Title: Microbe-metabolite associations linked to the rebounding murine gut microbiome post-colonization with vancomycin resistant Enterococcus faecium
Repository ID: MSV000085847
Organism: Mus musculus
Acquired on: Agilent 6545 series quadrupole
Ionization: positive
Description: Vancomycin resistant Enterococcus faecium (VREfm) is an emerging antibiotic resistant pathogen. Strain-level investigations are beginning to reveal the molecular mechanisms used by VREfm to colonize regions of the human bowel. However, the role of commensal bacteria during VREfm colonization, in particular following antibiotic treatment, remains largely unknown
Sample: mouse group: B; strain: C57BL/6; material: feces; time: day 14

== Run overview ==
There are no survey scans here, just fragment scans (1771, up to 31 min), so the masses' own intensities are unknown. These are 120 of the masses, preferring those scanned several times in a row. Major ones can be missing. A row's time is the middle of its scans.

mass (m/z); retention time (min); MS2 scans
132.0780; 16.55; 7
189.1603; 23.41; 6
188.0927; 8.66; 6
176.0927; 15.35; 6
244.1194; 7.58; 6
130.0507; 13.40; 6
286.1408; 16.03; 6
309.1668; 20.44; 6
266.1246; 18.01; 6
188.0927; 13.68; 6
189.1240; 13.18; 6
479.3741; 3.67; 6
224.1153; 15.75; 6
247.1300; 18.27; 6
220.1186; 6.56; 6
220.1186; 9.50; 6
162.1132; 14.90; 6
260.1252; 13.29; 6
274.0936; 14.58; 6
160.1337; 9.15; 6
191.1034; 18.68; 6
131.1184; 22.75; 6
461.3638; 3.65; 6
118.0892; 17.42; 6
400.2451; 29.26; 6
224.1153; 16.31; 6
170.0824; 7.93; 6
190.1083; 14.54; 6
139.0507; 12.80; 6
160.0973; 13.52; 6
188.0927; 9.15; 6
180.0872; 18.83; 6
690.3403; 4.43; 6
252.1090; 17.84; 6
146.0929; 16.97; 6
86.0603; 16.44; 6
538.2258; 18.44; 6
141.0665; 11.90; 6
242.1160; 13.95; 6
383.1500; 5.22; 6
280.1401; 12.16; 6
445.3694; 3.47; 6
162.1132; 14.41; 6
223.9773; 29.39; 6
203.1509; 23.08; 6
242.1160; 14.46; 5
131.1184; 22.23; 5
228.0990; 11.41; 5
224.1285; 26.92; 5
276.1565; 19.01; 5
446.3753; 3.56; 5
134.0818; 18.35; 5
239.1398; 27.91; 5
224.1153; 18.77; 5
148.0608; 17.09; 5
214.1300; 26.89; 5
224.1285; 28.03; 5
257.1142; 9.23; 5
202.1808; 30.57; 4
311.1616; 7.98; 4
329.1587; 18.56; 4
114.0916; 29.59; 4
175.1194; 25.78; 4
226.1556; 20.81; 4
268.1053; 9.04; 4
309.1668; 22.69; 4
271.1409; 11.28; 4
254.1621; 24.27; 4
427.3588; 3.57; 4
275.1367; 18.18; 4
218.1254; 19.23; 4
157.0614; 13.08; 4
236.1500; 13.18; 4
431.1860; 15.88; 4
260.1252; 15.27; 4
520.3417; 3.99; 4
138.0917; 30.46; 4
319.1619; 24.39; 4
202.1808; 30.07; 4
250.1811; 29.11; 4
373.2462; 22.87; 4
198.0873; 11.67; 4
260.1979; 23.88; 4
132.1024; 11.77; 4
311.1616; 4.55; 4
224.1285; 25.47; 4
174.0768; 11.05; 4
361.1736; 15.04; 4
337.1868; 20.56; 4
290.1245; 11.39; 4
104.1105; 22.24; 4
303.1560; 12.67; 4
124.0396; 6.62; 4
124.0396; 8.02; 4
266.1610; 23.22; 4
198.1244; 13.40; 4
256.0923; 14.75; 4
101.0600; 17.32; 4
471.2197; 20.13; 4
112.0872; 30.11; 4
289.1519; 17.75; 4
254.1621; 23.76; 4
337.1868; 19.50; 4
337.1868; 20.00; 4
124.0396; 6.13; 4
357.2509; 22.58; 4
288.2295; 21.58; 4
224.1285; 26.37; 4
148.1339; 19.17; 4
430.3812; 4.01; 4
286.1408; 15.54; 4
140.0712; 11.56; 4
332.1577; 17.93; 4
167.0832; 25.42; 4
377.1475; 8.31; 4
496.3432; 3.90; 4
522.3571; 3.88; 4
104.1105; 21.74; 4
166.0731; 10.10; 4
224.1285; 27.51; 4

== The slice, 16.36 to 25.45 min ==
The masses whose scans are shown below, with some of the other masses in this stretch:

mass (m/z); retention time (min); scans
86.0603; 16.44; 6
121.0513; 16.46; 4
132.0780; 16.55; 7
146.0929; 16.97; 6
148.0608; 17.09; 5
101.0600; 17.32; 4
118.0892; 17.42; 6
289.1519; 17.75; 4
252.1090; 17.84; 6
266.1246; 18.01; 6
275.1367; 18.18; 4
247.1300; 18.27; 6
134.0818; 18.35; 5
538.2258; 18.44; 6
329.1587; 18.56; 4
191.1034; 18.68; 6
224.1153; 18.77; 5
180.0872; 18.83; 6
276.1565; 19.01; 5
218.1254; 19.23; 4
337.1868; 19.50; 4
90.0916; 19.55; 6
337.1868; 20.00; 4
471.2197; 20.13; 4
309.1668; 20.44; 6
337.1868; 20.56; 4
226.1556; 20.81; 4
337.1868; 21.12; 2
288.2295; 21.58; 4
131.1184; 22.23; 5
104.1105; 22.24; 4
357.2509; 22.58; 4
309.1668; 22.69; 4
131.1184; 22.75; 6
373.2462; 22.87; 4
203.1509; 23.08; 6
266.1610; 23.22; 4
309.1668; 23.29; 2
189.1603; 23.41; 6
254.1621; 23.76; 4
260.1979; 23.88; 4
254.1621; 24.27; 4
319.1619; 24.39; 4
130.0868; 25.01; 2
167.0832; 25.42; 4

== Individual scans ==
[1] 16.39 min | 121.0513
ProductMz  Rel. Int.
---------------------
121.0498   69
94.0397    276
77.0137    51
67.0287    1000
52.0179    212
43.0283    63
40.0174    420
Putatively Purine (C5H4N4, [M+H]+): c1ncc2nc[nH]c2n1.
Annotated peaks:
40.0174 = C2H2N+ (C3H3N3 lost)
52.0179 = C3H2N+ (C2H3N3 lost)
67.0287 = C3H3N2+ (C2H2N2 lost)
94.0397 = C4H4N3+ (HCN lost)
121.0498 = precursor

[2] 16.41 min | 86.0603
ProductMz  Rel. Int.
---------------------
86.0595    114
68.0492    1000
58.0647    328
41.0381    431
Composition C4H8NO+; not identified further.
Annotated peaks:
41.0381 = C3H5+ (CH3NO lost)
58.0647 = C3H8N+ (CO lost)
68.0492 = C4H6N+ (H2O lost)
86.0595 = precursor

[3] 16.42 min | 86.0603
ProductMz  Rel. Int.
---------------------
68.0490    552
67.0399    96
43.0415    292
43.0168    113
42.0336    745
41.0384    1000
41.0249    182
Composition C4H8NO+; not identified further.
Annotated peaks:
41.0384 = C3H5+ (CH3NO lost)
42.0336 = C2H4N+ (C2H4O lost)
43.0168 = C2H3O+ (C2H5N lost)
68.0490 = C4H6N+ (H2O lost)

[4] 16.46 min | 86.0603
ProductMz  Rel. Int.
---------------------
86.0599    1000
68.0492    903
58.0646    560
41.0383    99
Likely formula C4H7NO ([M+H]+, ion C4H8NO+).
Annotated peaks:
41.0383 = C3H5+ (CH3NO lost)
58.0646 = C3H8N+ (CO lost)
68.0492 = C4H6N+ (H2O lost)
86.0599 = precursor

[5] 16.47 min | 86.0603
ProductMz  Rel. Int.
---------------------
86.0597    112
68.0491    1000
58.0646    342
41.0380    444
Composition C4H8NO+; not identified further.
Annotated peaks:
41.0380 = C3H5+ (CH3NO lost)
58.0646 = C3H8N+ (CO lost)
68.0491 = C4H6N+ (H2O lost)
86.0597 = precursor

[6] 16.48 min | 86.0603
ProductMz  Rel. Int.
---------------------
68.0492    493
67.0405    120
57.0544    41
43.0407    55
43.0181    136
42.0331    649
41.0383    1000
Composition C4H8NO+; not identified further.
Annotated peaks:
41.0383 = C3H5+ (CH3NO lost)
42.0331 = C2H4N+ (C2H4O lost)
43.0181 = C2H3O+ (C2H5N lost)
68.0492 = C4H6N+ (H2O lost)

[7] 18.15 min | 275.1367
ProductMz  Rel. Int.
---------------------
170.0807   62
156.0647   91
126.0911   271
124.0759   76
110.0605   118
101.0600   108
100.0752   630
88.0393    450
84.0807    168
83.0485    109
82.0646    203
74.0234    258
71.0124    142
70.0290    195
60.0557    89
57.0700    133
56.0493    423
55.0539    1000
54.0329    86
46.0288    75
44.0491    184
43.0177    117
By mass alone: 170.0807 C8H12NO3+, 126.0911 C7H12NO+, 124.0759 C7H10NO+, 101.0600 C5H9O2+, 100.0752 C5H10NO+, 88.0393 C3H6NO2+, 84.0807 C5H10N+, 82.0646 C5H8N+, 74.0234 C2H4NO2+, 71.0124 C3H3O2+, 70.0290 C3H4NO+, 57.0700 C4H9+, 56.0493 C3H6N+, 55.0539 C4H7+, 44.0491 C2H6N+, 43.0177 C2H3O+.

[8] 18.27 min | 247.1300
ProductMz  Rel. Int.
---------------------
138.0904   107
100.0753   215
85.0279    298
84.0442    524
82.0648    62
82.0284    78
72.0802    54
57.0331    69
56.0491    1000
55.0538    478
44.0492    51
Tentatively 2-(5-aminopentanoylamino)pentanedioic acid, NCCCCC(=O)NC(CCC(=O)O)C(=O)O (C10H18N2O5, [M+H]+).
Chance of each structure for C10H18N2O5 [M+H]+:
2-(5-aminopentanoylamino)pentanedioic acid, NCCCCC(=O)NC(CCC(=O)O)C(=O)O: 0.67
other: 0.33
Annotated peaks:
44.0492 = C2H6N+
55.0538 = C4H7+
56.0491 = C3H6N+
57.0331 = C3H5O+
72.0802 = C4H10N+
82.0284 = C4H4NO+
82.0648 = C5H8N+
84.0442 = C4H6NO+
85.0279 = C4H5O2+
100.0753 = C5H10NO+
138.0904 = C8H12NO+

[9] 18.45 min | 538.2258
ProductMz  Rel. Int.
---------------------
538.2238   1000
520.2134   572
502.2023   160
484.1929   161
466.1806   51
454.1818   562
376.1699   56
Likely formula C21H35N3O13 ([M+H]+, ion C21H36N3O13+).
Chance of each structure for C21H35N3O13 [M+H]+:
CC(C)C(NCC(=O)C(O)C(O)C(O)CO)C(=O)NC(CCC(=O)O)C(=O)NC(CCC(=O)O)C(=O)O (in silico): 0.17
other: 0.83
Annotated peaks:
376.1699 = C15H26N3O8+
454.1818 = C20H28N3O9+
466.1806 = C21H28N3O9+
484.1929 = C21H30N3O10+ (3 H2O lost)
502.2023 = C21H32N3O11+ (2 H2O lost)
520.2134 = C21H34N3O12+ (H2O lost)
538.2238 = precursor

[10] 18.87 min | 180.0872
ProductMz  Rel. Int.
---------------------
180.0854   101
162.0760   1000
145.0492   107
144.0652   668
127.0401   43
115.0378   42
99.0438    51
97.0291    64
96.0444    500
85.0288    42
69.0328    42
[M+H]+ of C6H13NO5; probably Glucosamine, NC1C(O)OC(CO)C(O)C1O or a near isomer.
Chance of each structure for C6H13NO5 [M+H]+:
Glucosamine, NC1C(O)OC(CO)C(O)C1O: 0.46
3-amino-3-deoxy-glucopyranose, NC1C(O)C(O)OC(CO)C1O: 0.17
2-amino-3,4,5,6-tetrahydroxyhexanal, NC(C=O)C(O)C(O)C(O)CO: 0.07
1-amino-3,4,5,6-tetrahydroxyhexan-2-one, NCC(=O)C(O)C(O)C(O)CO: 0.06
other: 0.24
Annotated peaks:
69.0328 = C4H5O+
85.0288 = C4H5O2+
96.0444 = C5H6NO+
97.0291 = C5H5O2+
99.0438 = C5H7O2+
115.0378 = C5H7O3+
144.0652 = C6H10NO3+ (2 H2O lost)
145.0492 = C6H9O4+ (H2O + NH3 lost)
162.0760 = C6H12NO4+ (H2O lost)
180.0854 = precursor

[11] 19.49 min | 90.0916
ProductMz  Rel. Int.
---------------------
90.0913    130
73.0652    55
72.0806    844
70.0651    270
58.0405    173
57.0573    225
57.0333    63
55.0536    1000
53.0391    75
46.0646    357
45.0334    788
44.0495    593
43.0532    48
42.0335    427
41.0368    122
Tentatively Dimethylethanolamine, CN(C)CCO (C4H11NO, [M+H]+).
Chance of each structure for C4H11NO [M+H]+:
Dimethylethanolamine, CN(C)CCO: 0.57
3-aminobutan-2-ol, CC(N)C(C)O: 0.15
other: 0.28
Annotated peaks:
42.0335 = C2H4N+
43.0532 = C3H7+ (CH5NO lost)
44.0495 = C2H6N+ (C2H6O lost)
45.0334 = C2H5O+ (C2H7N lost)
46.0646 = C2H8N+ (C2H4O lost)
55.0536 = C4H7+ (H2O + NH3 lost)
72.0806 = C4H10N+ (H2O lost)
73.0652 = C4H9O+ (NH3 lost)
90.0913 = precursor

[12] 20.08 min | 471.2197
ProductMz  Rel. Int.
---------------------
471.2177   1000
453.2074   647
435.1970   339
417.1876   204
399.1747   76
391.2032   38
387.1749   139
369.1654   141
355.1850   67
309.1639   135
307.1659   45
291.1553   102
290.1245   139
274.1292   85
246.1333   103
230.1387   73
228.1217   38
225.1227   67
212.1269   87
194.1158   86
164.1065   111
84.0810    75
[M+H]+ of C18H34N2O12; a weak lead is O=C(O)C(CCCCNCC(=O)C(O)C(O)C(O)CO)NCC(=O)C(O)C(O)C(O)CO or something close to it.
Chance of each structure for C18H34N2O12 [M+H]+:
O=C(O)C(CCCCNCC(=O)C(O)C(O)C(O)CO)NCC(=O)C(O)C(O)C(O)CO: 0.18
NC(CCCCNCC1(O)OCC(O)C(OC2OC(CO)C(O)C(O)C2O)C1O)C(=O)O: 0.12
NC(CCCCNCC(=O)C(O)C(OC1OC(CO)C(O)C(O)C1O)C(O)CO)C(=O)O: 0.08
other: 0.62
Annotated peaks:
84.0810 = C5H10N+
164.1065 = C10H14NO+
212.1269 = C11H18NO3+
225.1227 = C11H17N2O3+
228.1217 = C11H18NO4+
230.1387 = C11H20NO4+
246.1333 = C11H20NO5+
290.1245 = C15H18N2O4+•
291.1553 = C12H23N2O6+
309.1639 = C12H25N2O7+
355.1850 = C17H27N2O6+
369.1654 = C17H25N2O7+
387.1749 = C17H27N2O8+
399.1747 = C18H27N2O8+
435.1970 = C18H31N2O10+ (2 H2O lost)
453.2074 = C18H33N2O11+ (H2O lost)
471.2177 = precursor

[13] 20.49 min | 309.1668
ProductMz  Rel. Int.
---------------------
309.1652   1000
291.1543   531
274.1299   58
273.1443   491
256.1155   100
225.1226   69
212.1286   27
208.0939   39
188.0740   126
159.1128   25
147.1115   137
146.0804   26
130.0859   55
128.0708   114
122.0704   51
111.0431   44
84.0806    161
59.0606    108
[M+H]+ of C12H24N2O7; a weak lead is fructosyl-lysine, NC(CCCCNCC(=O)C(O)C(O)C(O)CO)C(=O)O or something close to it.
Chance of each structure for C12H24N2O7 [M+H]+:
fructosyl-lysine, NC(CCCCNCC(=O)C(O)C(O)C(O)CO)C(=O)O: 0.46
NCCCCC(NCC1(O)OC(CO)C(O)C1O)C(=O)O: 0.05
NCCCCC(NCC(=O)C(O)C(O)C(O)CO)C(=O)O: 0.05
other: 0.44
Annotated peaks:
59.0606 = C2H7N2+
84.0806 = C5H10N+
111.0431 = C6H7O2+
128.0708 = C6H10NO2+
130.0859 = C6H12NO2+
146.0804 = C6H12NO3+
147.1115 = C6H15N2O2+
159.1128 = C7H15N2O2+
225.1226 = C11H17N2O3+
273.1443 = C12H21N2O5+ (2 H2O lost)
291.1543 = C12H23N2O6+ (H2O lost)
309.1652 = precursor

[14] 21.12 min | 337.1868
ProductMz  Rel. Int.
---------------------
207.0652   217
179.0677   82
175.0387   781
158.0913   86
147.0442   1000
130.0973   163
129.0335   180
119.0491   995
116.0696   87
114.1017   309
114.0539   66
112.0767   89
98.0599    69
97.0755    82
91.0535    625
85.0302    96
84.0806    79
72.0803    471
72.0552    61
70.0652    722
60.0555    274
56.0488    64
[M+H]+ of C16H24N4O4, probably Sinapoylagmatine, COc1cc(C=CC(=O)NCCCCN=C(N)N)cc(OC)c1O.
Chance of each structure for C16H24N4O4 [M+H]+:
Sinapoylagmatine, COc1cc(C=CC(=O)NCCCCN=C(N)N)cc(OC)c1O: 0.72
other: 0.28
Annotated peaks:
56.0488 = C3H6N+
70.0652 = C4H8N+
72.0803 = C4H10N+
84.0806 = C5H10N+
91.0535 = C7H7+ benzyl/tropylium
97.0755 = C5H9N2+
98.0599 = C5H8NO+
114.0539 = C5H8NO2+
114.1017 = C5H12N3+ (piece *CCCCN=C(N)N)
116.0696 = C5H10NO2+
119.0491 = C8H7O+
129.0335 = C9H5O+
130.0973 = C5H12N3O+
147.0442 = C9H7O2+ coumaroyl acylium
158.0913 = C6H12N3O2+
175.0387 = C10H7O3+
207.0652 = C11H11O4+ (piece *C(=O)C=Cc1cc(OC)c(O)c(OC)c1)

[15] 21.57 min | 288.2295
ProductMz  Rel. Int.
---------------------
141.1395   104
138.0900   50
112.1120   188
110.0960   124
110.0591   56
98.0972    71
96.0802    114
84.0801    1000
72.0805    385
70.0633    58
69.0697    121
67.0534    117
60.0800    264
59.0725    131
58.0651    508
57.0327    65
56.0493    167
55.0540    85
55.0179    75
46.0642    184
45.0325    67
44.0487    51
Tentative composition C14H30N3O3+.
Annotated peaks:
44.0487 = C2H6N+
45.0325 = C2H5O+
46.0642 = C2H8N+
55.0179 = C3H3O+
55.0540 = C4H7+
56.0493 = C3H6N+
57.0327 = C3H5O+
58.0651 = C3H8N+
60.0800 = C3H10N+
67.0534 = C5H7+
69.0697 = C5H9+
72.0805 = C4H10N+
84.0801 = C5H10N+
96.0802 = C6H10N+
98.0972 = C6H12N+
110.0591 = C6H8NO+
110.0960 = C7H12N+
112.1120 = C7H14N+

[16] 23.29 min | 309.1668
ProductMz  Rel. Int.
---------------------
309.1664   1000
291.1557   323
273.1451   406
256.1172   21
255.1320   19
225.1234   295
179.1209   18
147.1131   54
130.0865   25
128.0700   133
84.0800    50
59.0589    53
Tentatively fructosyl-lysine, NC(CCCCNCC(=O)C(O)C(O)C(O)CO)C(=O)O (C12H24N2O7, [M+H]+).

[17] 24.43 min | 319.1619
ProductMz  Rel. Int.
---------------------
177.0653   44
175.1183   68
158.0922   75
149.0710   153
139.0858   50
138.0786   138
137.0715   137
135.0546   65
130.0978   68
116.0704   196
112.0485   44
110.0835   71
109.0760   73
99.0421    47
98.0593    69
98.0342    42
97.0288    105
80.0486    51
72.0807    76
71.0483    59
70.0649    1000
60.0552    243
Likely formula C12H22N4O6 ([M+H]+, ion C12H23N4O6+). This scan alone may not settle the call.
Chance of each structure for C12H22N4O6 [M+H]+:
Imidazolone A, NC(CCCN=C1NC(=O)C(CC(O)C(O)CO)N1)C(=O)O: 0.29
NC1=NC(CC(O)C(O)CO)C(=O)N1CCCC(N)C(=O)O: 0.09
N=C1NC(=O)C(CC(O)C(O)CO)N1CCCC(N)C(=O)O: 0.06
CC1(O)NC(=NCCCC(N)C(=O)O)NC(C)(C(=O)O)C1O: 0.03
other: 0.53
Annotated peaks:
70.0649 = C4H8N+
71.0483 = C4H7O+
72.0807 = C4H10N+
80.0486 = C5H6N+
97.0288 = C5H5O2+
98.0593 = C5H8NO+
109.0760 = C6H9N2+
116.0704 = C5H10NO2+
130.0978 = C5H12N3O+
135.0546 = C7H7N2O+
137.0715 = C7H9N2O+
138.0786 = C7H10N2O+•
139.0858 = C7H11N2O+
149.0710 = C8H9N2O+
158.0922 = C6H12N3O2+
175.1183 = C6H15N4O2+
177.0653 = C9H9N2O2+

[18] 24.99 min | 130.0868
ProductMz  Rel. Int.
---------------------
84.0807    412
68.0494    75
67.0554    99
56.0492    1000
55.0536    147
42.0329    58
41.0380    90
Likely formula C6H11NO2 ([M+H]+, ion C6H12NO2+).
Chance of each structure for C6H11NO2 [M+H]+:
Pipecolic acid, O=C(O)C1CCCCN1: 0.42
3-propylaziridine-2-carboxylic acid, CCCC1NC1C(=O)O: 0.03
other: 0.55
Annotated peaks:
41.0380 = C3H5+ (C3H7NO2 lost)
42.0329 = C2H4N+ (C4H8O2 lost)
55.0536 = C4H7+ (C2H5NO2 lost)
56.0492 = C3H6N+ (C3H6O2 lost)
68.0494 = C4H6N+ (C2H6O2 lost)
84.0807 = C5H10N+ (CH2O2 lost)

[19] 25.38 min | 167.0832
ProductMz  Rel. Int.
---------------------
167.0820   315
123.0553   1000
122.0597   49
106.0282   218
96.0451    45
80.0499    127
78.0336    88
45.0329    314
Likely formula C8H10N2O2 ([M+H]+, ion C8H11N2O2+).
Annotated peaks:
45.0329 = C2H5O+
78.0336 = C5H4N+ (C3H7NO2 lost)
80.0499 = C5H6N+ (C3H5NO2 lost)
96.0451 = C5H6NO+ (C3H5NO lost)
106.0282 = C6H4NO+ (C2H7NO lost)
122.0597 = C7H8NO+ (CH3NO lost)
123.0553 = C6H7N2O+ (C2H4O lost)
167.0820 = precursor

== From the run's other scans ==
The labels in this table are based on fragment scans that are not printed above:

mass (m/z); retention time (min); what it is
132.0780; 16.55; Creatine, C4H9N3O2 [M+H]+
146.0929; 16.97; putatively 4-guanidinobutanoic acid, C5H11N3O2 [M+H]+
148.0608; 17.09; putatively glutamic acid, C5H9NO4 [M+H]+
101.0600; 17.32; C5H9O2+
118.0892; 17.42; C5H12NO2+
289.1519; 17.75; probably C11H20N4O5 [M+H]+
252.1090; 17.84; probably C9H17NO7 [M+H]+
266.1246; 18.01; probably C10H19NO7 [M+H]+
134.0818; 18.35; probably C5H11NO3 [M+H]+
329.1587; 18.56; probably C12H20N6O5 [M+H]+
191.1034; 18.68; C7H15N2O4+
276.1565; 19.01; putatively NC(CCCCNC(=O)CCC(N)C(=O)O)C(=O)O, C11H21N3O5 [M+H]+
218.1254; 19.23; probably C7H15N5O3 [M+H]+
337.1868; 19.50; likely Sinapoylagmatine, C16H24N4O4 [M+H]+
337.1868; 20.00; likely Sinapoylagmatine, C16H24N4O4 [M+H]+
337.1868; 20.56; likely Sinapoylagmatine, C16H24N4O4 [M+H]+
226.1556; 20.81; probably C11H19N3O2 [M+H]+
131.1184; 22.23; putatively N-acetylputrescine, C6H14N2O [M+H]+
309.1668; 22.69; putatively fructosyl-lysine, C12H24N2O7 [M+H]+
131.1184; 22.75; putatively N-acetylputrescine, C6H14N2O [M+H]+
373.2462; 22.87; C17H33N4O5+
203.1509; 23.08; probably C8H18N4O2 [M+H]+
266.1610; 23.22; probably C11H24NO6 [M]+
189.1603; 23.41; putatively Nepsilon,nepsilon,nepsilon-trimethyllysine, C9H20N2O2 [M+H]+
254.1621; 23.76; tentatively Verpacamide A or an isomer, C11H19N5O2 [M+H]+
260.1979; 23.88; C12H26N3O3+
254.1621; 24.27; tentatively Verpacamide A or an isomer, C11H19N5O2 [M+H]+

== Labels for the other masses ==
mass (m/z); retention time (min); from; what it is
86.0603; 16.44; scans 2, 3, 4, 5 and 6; probably C4H7NO [M+H]+
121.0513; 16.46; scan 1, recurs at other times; putatively Purine, C5H4N4 [M+H]+ (perhaps background, or a peak's tail)
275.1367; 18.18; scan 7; unknown
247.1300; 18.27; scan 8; tentatively 2-(5-aminopentanoylamino)pentanedioic acid, C10H18N2O5 [M+H]+
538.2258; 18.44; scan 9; probably C21H35N3O13 [M+H]+
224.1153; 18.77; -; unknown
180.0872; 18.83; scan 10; likely Glucosamine or an isomer, C6H13NO5 [M+H]+
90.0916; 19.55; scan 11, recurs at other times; tentatively Dimethylethanolamine, C4H11NO [M+H]+ (perhaps background, or a peak's tail)
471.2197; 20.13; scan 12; tentatively O=C(O)C(CCCCNCC(=O)C(O)C(O)C(O)CO)NCC(=O)C(O)C(O)C(O)CO or an isomer, C18H34N2O12 [M+H]+
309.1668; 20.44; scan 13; tentatively fructosyl-lysine or an isomer, C12H24N2O7 [M+H]+
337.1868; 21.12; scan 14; likely Sinapoylagmatine, C16H24N4O4 [M+H]+
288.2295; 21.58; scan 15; tentatively C14H30N3O3+
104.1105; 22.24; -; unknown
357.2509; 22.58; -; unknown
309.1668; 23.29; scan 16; tentatively fructosyl-lysine, C12H24N2O7 [M+H]+
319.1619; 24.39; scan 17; probably C12H22N4O6 [M+H]+
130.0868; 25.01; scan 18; probably C6H11NO2 [M+H]+
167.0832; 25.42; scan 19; probably C8H10N2O2 [M+H]+